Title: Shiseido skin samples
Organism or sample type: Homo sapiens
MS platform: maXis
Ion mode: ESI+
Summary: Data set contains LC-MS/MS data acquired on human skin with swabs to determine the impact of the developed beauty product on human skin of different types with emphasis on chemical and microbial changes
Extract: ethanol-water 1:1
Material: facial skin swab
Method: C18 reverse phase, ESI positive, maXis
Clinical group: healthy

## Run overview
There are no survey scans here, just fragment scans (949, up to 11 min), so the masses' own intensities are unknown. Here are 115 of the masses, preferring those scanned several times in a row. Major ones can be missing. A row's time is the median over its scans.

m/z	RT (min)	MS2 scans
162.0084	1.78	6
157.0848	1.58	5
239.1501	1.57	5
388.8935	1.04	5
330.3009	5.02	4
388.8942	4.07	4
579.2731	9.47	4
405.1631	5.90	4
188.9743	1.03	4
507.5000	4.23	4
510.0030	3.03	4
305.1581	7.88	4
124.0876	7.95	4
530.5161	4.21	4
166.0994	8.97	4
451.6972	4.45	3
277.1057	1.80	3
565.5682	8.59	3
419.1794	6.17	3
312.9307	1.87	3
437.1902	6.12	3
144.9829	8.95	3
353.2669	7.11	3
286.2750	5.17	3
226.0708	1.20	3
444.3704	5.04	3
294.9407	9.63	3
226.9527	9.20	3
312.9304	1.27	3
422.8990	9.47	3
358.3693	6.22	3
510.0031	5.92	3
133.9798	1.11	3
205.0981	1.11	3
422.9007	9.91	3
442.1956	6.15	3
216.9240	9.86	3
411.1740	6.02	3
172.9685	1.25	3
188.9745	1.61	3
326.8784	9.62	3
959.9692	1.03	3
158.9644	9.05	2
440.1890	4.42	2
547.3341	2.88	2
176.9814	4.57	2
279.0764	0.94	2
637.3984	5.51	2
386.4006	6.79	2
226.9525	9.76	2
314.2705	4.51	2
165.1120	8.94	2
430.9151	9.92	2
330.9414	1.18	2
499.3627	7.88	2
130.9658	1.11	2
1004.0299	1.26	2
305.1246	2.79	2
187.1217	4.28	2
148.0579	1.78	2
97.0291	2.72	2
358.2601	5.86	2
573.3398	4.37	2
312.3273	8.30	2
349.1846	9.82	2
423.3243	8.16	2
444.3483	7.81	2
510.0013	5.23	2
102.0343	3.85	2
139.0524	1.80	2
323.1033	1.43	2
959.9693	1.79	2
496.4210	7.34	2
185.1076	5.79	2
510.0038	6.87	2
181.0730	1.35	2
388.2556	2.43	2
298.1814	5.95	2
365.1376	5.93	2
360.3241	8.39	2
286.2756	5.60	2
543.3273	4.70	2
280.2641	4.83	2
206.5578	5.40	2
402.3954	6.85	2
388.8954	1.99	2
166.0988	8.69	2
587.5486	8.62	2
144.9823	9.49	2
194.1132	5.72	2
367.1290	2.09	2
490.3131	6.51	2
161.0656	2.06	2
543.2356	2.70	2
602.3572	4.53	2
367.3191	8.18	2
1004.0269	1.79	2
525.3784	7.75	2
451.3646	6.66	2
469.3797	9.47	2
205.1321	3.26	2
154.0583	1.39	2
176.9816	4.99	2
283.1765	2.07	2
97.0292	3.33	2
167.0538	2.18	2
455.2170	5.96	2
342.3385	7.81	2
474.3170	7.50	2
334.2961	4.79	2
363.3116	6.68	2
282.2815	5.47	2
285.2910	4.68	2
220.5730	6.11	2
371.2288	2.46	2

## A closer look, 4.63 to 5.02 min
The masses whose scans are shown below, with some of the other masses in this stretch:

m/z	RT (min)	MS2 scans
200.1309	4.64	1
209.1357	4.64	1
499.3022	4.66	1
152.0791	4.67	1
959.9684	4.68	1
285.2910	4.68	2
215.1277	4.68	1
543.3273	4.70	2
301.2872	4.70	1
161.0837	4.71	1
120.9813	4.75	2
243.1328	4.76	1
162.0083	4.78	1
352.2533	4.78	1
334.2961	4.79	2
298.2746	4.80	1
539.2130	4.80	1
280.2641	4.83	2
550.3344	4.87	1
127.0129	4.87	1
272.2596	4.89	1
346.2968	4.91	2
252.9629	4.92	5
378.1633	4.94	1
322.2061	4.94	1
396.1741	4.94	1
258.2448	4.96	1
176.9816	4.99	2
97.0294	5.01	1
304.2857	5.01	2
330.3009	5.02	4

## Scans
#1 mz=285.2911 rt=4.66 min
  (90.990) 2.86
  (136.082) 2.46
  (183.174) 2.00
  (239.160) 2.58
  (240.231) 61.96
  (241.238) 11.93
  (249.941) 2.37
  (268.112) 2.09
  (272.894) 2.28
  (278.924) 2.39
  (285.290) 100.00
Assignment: Tentative composition C17H37N2O+.
Chance of each structure for C17H36N2O [M+H]+:
  0.14 N-[2-(dimethylamino)ethyl]tridecanamide, CCCCCCCCCCCCC(=O)NCCN(C)C
  0.10 N-[3-(Dimethylamino)propyl]dodecanamide, CCCCCCCCCCCC(=O)NCCCN(C)C
  0.04 N-[3-(ethylamino)propyl]dodecanamide, CCCCCCCCCCCC(=O)NCCCNCC
  0.72 other
Peak formulas, by exact mass:
  285.290: precursor
  240.231: C15H30NO+ (C2H7N lost)

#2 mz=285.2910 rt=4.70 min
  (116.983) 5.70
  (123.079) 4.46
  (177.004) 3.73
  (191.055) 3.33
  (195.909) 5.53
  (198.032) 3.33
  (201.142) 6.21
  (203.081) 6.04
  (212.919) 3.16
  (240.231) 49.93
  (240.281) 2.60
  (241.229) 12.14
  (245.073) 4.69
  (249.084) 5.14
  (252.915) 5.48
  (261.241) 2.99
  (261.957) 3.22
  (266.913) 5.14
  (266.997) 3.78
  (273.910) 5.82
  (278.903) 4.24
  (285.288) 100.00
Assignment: Likely N-[3-(Dimethylamino)propyl]dodecanamide, CCCCCCCCCCCC(=O)NCCCN(C)C or a close isomer (C17H36N2O, [M+H]+). This scan alone may not settle the call.
Peak formulas, by exact mass:
  285.288: precursor
  241.229: C14H29N2O+ (C3H8 lost)
  240.231: C15H30NO+ (C2H7N lost)
  123.079: C8H11O+

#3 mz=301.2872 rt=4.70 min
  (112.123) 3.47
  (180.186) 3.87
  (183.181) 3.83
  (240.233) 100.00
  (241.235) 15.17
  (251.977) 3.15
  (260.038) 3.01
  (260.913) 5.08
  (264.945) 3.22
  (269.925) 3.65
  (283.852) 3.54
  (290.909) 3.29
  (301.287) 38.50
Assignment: Tentatively lauramidopropyl dimethylamine oxide, CCCCCCCCCCCC(=O)NCCC[N+](C)(C)[O-] or a related isomer (C17H36N2O2, [M+H]+). This scan alone may not settle the call.
Peak formulas, by exact mass:
  301.287: precursor
  240.233: C15H30NO+ (C2H7NO lost)

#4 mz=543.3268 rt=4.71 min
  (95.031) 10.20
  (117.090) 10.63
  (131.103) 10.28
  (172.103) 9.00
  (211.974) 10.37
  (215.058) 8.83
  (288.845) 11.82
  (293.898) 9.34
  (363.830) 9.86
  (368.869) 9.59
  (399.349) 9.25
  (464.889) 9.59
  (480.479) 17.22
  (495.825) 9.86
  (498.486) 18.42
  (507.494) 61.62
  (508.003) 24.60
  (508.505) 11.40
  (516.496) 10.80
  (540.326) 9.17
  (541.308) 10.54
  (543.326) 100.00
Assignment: No formula scored well. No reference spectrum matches.

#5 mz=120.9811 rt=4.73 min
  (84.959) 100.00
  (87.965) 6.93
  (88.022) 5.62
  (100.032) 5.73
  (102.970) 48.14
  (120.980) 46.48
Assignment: Neutral losses: H2O to 102.970, 2 H2O to 84.959. No formula scored well. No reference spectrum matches.

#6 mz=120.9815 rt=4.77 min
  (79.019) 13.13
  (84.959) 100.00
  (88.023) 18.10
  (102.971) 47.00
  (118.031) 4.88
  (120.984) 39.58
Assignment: Reads as inorganic or metal-containing ion. This scan alone may not settle the call.

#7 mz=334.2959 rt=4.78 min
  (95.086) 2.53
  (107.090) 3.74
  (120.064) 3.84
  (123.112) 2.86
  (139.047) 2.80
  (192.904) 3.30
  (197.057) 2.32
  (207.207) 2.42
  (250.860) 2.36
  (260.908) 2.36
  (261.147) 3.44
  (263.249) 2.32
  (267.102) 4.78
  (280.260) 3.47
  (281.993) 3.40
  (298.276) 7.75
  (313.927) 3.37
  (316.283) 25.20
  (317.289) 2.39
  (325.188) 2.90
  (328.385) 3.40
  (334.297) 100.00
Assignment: Tentative composition C18H40NO4+.
Peak formulas, by exact mass:
  334.297: precursor
  316.283: C18H38NO3+ (H2O lost)
  298.276: C18H36NO2+ (2 H2O lost)
  120.064: C4H10NO3+
  95.086: C7H11+

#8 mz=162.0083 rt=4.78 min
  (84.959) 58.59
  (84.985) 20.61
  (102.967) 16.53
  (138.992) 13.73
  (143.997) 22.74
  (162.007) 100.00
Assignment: Reads as inorganic or metal-containing ion. This scan alone may not settle the call.

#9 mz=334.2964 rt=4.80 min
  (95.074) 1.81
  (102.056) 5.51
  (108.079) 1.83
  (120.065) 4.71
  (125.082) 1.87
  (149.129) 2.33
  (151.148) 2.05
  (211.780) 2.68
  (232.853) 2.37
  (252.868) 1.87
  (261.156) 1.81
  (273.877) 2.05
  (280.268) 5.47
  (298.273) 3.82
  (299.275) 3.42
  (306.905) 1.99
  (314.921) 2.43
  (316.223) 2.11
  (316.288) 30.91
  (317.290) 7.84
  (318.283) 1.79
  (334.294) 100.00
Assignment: Ion C18H40NO4+, likely [M+H]+ of C18H39NO4; structure open. This scan alone may not settle the call.
Peak formulas, by exact mass:
  334.294: precursor
  316.288: C18H38NO3+ (H2O lost)
  298.273: C18H36NO2+ (2 H2O lost)
  151.148: C11H19+
  120.065: C4H10NO3+
  108.079: C7H10N+
  102.056: C4H8NO2+

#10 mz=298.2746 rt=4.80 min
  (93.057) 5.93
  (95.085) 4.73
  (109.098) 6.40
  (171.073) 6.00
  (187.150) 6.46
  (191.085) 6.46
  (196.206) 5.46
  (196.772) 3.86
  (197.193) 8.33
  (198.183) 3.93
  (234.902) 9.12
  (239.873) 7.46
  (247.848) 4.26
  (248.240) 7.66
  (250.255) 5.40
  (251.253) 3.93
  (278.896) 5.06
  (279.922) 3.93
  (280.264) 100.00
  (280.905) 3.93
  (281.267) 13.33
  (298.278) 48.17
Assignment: Elutes with scan 9, and the two masses fit one molecule, C18H39NO4, as [M+H]+ there and [M+H-2H2O]+ here. So this ion is probably C18H36NO2+.
Peak formulas, by exact mass:
  298.278: precursor
  280.264: C18H34NO+ (H2O lost)
  250.255: C17H32N+ (CH4O2 lost)
  248.240: C17H30N+
  196.206: C13H26N+
  95.085: C7H11+

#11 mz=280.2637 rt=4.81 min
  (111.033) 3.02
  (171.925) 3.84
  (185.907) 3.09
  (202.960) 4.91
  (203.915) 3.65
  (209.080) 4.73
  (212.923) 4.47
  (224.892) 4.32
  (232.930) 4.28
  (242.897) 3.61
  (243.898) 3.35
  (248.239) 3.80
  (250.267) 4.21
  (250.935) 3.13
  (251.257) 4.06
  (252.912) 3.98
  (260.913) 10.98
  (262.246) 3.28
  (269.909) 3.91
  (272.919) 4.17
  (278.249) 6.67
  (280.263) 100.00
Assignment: Tentative composition C18H34NO+. This scan alone may not settle the call.

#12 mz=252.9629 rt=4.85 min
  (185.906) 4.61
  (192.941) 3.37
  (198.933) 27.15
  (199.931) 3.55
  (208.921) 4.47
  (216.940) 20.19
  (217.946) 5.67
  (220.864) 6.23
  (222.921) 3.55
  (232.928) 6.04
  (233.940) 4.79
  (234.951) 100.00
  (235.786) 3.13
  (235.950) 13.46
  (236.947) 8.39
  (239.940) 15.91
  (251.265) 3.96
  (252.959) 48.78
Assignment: Reads as inorganic or metal-containing ion.

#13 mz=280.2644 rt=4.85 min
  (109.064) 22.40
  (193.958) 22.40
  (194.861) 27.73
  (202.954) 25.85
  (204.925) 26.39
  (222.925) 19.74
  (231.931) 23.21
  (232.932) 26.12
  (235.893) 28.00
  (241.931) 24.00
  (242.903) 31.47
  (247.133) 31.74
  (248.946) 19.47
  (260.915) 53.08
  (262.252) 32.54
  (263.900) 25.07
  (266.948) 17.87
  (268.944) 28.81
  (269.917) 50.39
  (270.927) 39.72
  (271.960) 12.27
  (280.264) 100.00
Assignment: Tentative composition C18H34NO+. This scan alone may not settle the call. Much of the strong signal is not assigned to this ion.

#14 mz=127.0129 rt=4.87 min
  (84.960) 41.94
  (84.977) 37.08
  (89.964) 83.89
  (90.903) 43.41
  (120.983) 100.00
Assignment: Reads as inorganic or metal-containing ion.

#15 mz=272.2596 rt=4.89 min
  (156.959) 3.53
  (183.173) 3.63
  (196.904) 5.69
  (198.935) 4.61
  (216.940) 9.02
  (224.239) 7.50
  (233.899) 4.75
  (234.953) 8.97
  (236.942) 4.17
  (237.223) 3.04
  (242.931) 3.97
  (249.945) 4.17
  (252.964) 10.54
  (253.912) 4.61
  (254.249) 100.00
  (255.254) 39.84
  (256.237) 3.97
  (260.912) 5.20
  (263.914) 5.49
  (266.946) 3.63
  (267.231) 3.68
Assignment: The ion is C16H34NO2+. This scan alone may not settle the call.
Peak formulas, by exact mass:
  254.249: C16H32NO+ (H2O lost)
  224.239: C15H30N+ (CH4O2 lost)

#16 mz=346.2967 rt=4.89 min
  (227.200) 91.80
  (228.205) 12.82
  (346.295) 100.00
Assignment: The ion is C19H40NO4+. This scan alone may not settle the call.
Peak formulas, by exact mass:
  346.295: precursor
  227.200: C14H27O2+

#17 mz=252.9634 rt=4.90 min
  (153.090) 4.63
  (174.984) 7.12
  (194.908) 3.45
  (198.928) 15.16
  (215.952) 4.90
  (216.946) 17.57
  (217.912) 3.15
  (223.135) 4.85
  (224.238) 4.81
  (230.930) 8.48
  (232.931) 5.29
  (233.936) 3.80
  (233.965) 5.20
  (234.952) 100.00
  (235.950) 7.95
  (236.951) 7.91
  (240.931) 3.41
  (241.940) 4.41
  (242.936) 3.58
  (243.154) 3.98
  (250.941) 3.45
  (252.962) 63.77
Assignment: Reads as inorganic or metal-containing ion.

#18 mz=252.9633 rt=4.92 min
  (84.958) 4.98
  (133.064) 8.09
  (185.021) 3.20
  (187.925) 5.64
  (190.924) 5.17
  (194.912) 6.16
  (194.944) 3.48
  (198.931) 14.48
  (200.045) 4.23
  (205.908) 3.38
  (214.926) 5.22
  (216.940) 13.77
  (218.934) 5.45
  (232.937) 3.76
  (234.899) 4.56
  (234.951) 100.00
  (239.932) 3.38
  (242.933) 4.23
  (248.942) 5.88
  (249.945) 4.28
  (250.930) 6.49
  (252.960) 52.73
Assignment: Reads as inorganic or metal-containing ion.

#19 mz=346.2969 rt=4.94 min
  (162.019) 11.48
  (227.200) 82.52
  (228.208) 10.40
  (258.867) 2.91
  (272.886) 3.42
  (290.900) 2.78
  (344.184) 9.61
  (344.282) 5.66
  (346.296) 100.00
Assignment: Tentative composition C19H40NO4+. This scan alone may not settle the call.
Peak formulas, by exact mass:
  346.296: precursor
  227.200: C14H27O2+

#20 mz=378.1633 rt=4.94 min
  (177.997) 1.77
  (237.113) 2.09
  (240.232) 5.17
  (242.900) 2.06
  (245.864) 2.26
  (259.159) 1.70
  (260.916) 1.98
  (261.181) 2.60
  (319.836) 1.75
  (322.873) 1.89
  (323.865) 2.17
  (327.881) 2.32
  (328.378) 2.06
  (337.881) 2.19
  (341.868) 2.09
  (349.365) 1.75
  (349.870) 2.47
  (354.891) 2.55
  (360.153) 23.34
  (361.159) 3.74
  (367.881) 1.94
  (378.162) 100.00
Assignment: [M+H]+ of C21H25ClFNO2; best candidate, uncertain: Reduced haloperidol, OC(CCCN1CCC(O)(c2ccc(Cl)cc2)CC1)c1ccc(F)cc1. Likely class: Piperidines.
Chance of each structure for C21H25ClFNO2 [M+H]+:
  0.58 Reduced haloperidol, OC(CCCN1CCC(O)(c2ccc(Cl)cc2)CC1)c1ccc(F)cc1
  0.42 other
Peak formulas, by exact mass:
  378.162: precursor
  360.153: C21H24ClFNO+ (H2O lost)

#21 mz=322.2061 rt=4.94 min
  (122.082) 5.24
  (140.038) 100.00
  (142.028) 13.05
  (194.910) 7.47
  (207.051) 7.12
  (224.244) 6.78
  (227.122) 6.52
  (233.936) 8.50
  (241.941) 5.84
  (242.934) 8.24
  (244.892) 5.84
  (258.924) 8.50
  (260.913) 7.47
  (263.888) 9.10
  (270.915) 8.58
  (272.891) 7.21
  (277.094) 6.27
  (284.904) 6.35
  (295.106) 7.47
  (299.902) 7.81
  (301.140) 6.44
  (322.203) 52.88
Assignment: Tentatively 2-[dodecanoyl(methyl)amino]ethanesulfonic acid, CCCCCCCCCCCC(=O)N(C)CCS(=O)(=O)O or a related isomer (C15H31NO4S, [M+H]+). Likely class: Fatty Acyls. This scan alone may not settle the call.
Peak formulas, by exact mass:
  322.203: precursor
  140.038: C3H10NO3S+
  122.082: C4H12NO3+

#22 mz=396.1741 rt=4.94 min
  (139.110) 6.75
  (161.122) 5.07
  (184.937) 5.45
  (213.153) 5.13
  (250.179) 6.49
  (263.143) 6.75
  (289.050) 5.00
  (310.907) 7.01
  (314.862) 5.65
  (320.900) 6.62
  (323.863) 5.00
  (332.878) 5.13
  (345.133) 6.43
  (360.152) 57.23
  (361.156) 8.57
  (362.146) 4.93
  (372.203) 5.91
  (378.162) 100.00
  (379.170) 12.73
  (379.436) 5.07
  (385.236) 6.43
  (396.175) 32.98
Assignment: Tentative composition C21H28ClFNO3+. Another ion of the same compound would help confirm this.
Peak formulas, by exact mass:
  396.175: precursor
  378.162: C21H26ClFNO2+ (H2O lost)
  360.152: C21H24ClFNO+ (2 H2O lost)
  250.179: C15H24NO2+
  139.110: C9H15O+

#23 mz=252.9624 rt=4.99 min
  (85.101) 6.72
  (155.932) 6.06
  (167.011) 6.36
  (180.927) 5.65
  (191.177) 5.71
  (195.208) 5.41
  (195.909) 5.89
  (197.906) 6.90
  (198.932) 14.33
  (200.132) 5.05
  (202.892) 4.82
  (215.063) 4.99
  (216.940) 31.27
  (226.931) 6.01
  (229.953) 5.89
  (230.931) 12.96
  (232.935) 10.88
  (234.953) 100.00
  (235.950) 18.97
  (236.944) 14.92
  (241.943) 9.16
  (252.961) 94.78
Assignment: Reads as inorganic or metal-containing ion.

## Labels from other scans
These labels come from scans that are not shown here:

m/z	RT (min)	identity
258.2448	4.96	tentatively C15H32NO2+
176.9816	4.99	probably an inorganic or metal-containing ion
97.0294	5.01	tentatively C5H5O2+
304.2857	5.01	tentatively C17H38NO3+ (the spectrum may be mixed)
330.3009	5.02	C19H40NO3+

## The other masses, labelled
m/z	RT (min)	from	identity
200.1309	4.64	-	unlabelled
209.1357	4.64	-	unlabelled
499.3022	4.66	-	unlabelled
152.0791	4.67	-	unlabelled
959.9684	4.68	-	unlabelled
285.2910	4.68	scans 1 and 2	likely N-[3-(Dimethylamino)propyl]dodecanamide or an isomer, C17H36N2O [M+H]+, usually a lab contaminant
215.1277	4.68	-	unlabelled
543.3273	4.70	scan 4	unlabelled
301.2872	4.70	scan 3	tentatively lauramidopropyl dimethylamine oxide or an isomer, C17H36N2O2 [M+H]+, usually a lab contaminant
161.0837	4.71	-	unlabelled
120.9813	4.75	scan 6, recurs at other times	probably an inorganic or metal-containing ion (perhaps background, or a peak's tail)
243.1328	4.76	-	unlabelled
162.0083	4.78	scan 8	probably an inorganic or metal-containing ion
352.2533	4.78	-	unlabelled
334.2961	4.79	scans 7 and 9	probably C18H39NO4 [M+H]+
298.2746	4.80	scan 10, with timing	probably [M+H-2H2O]+ of the molecule that gives 334.2961 (C18H39NO4)
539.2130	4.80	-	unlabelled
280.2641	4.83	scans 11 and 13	tentatively C18H34NO+
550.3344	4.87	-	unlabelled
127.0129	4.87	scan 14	probably an inorganic or metal-containing ion
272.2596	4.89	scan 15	probably C16H34NO2+
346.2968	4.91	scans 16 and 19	probably C19H40NO4+
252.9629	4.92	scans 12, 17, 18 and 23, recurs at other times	probably an inorganic or metal-containing ion (perhaps background, or a peak's tail)
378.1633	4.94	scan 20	tentatively Reduced haloperidol, C21H25ClFNO2 [M+H]+
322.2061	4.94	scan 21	tentatively 2-[dodecanoyl(methyl)amino]ethanesulfonic acid or an isomer, C15H31NO4S [M+H]+, usually a lab contaminant
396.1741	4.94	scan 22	tentatively C21H28ClFNO3+

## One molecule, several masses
- At 4.79 min, 2 masses probably come from one molecule, C18H39NO4: 334.2961 [M+H]+ and 298.2746 [M+H-2H2O]+.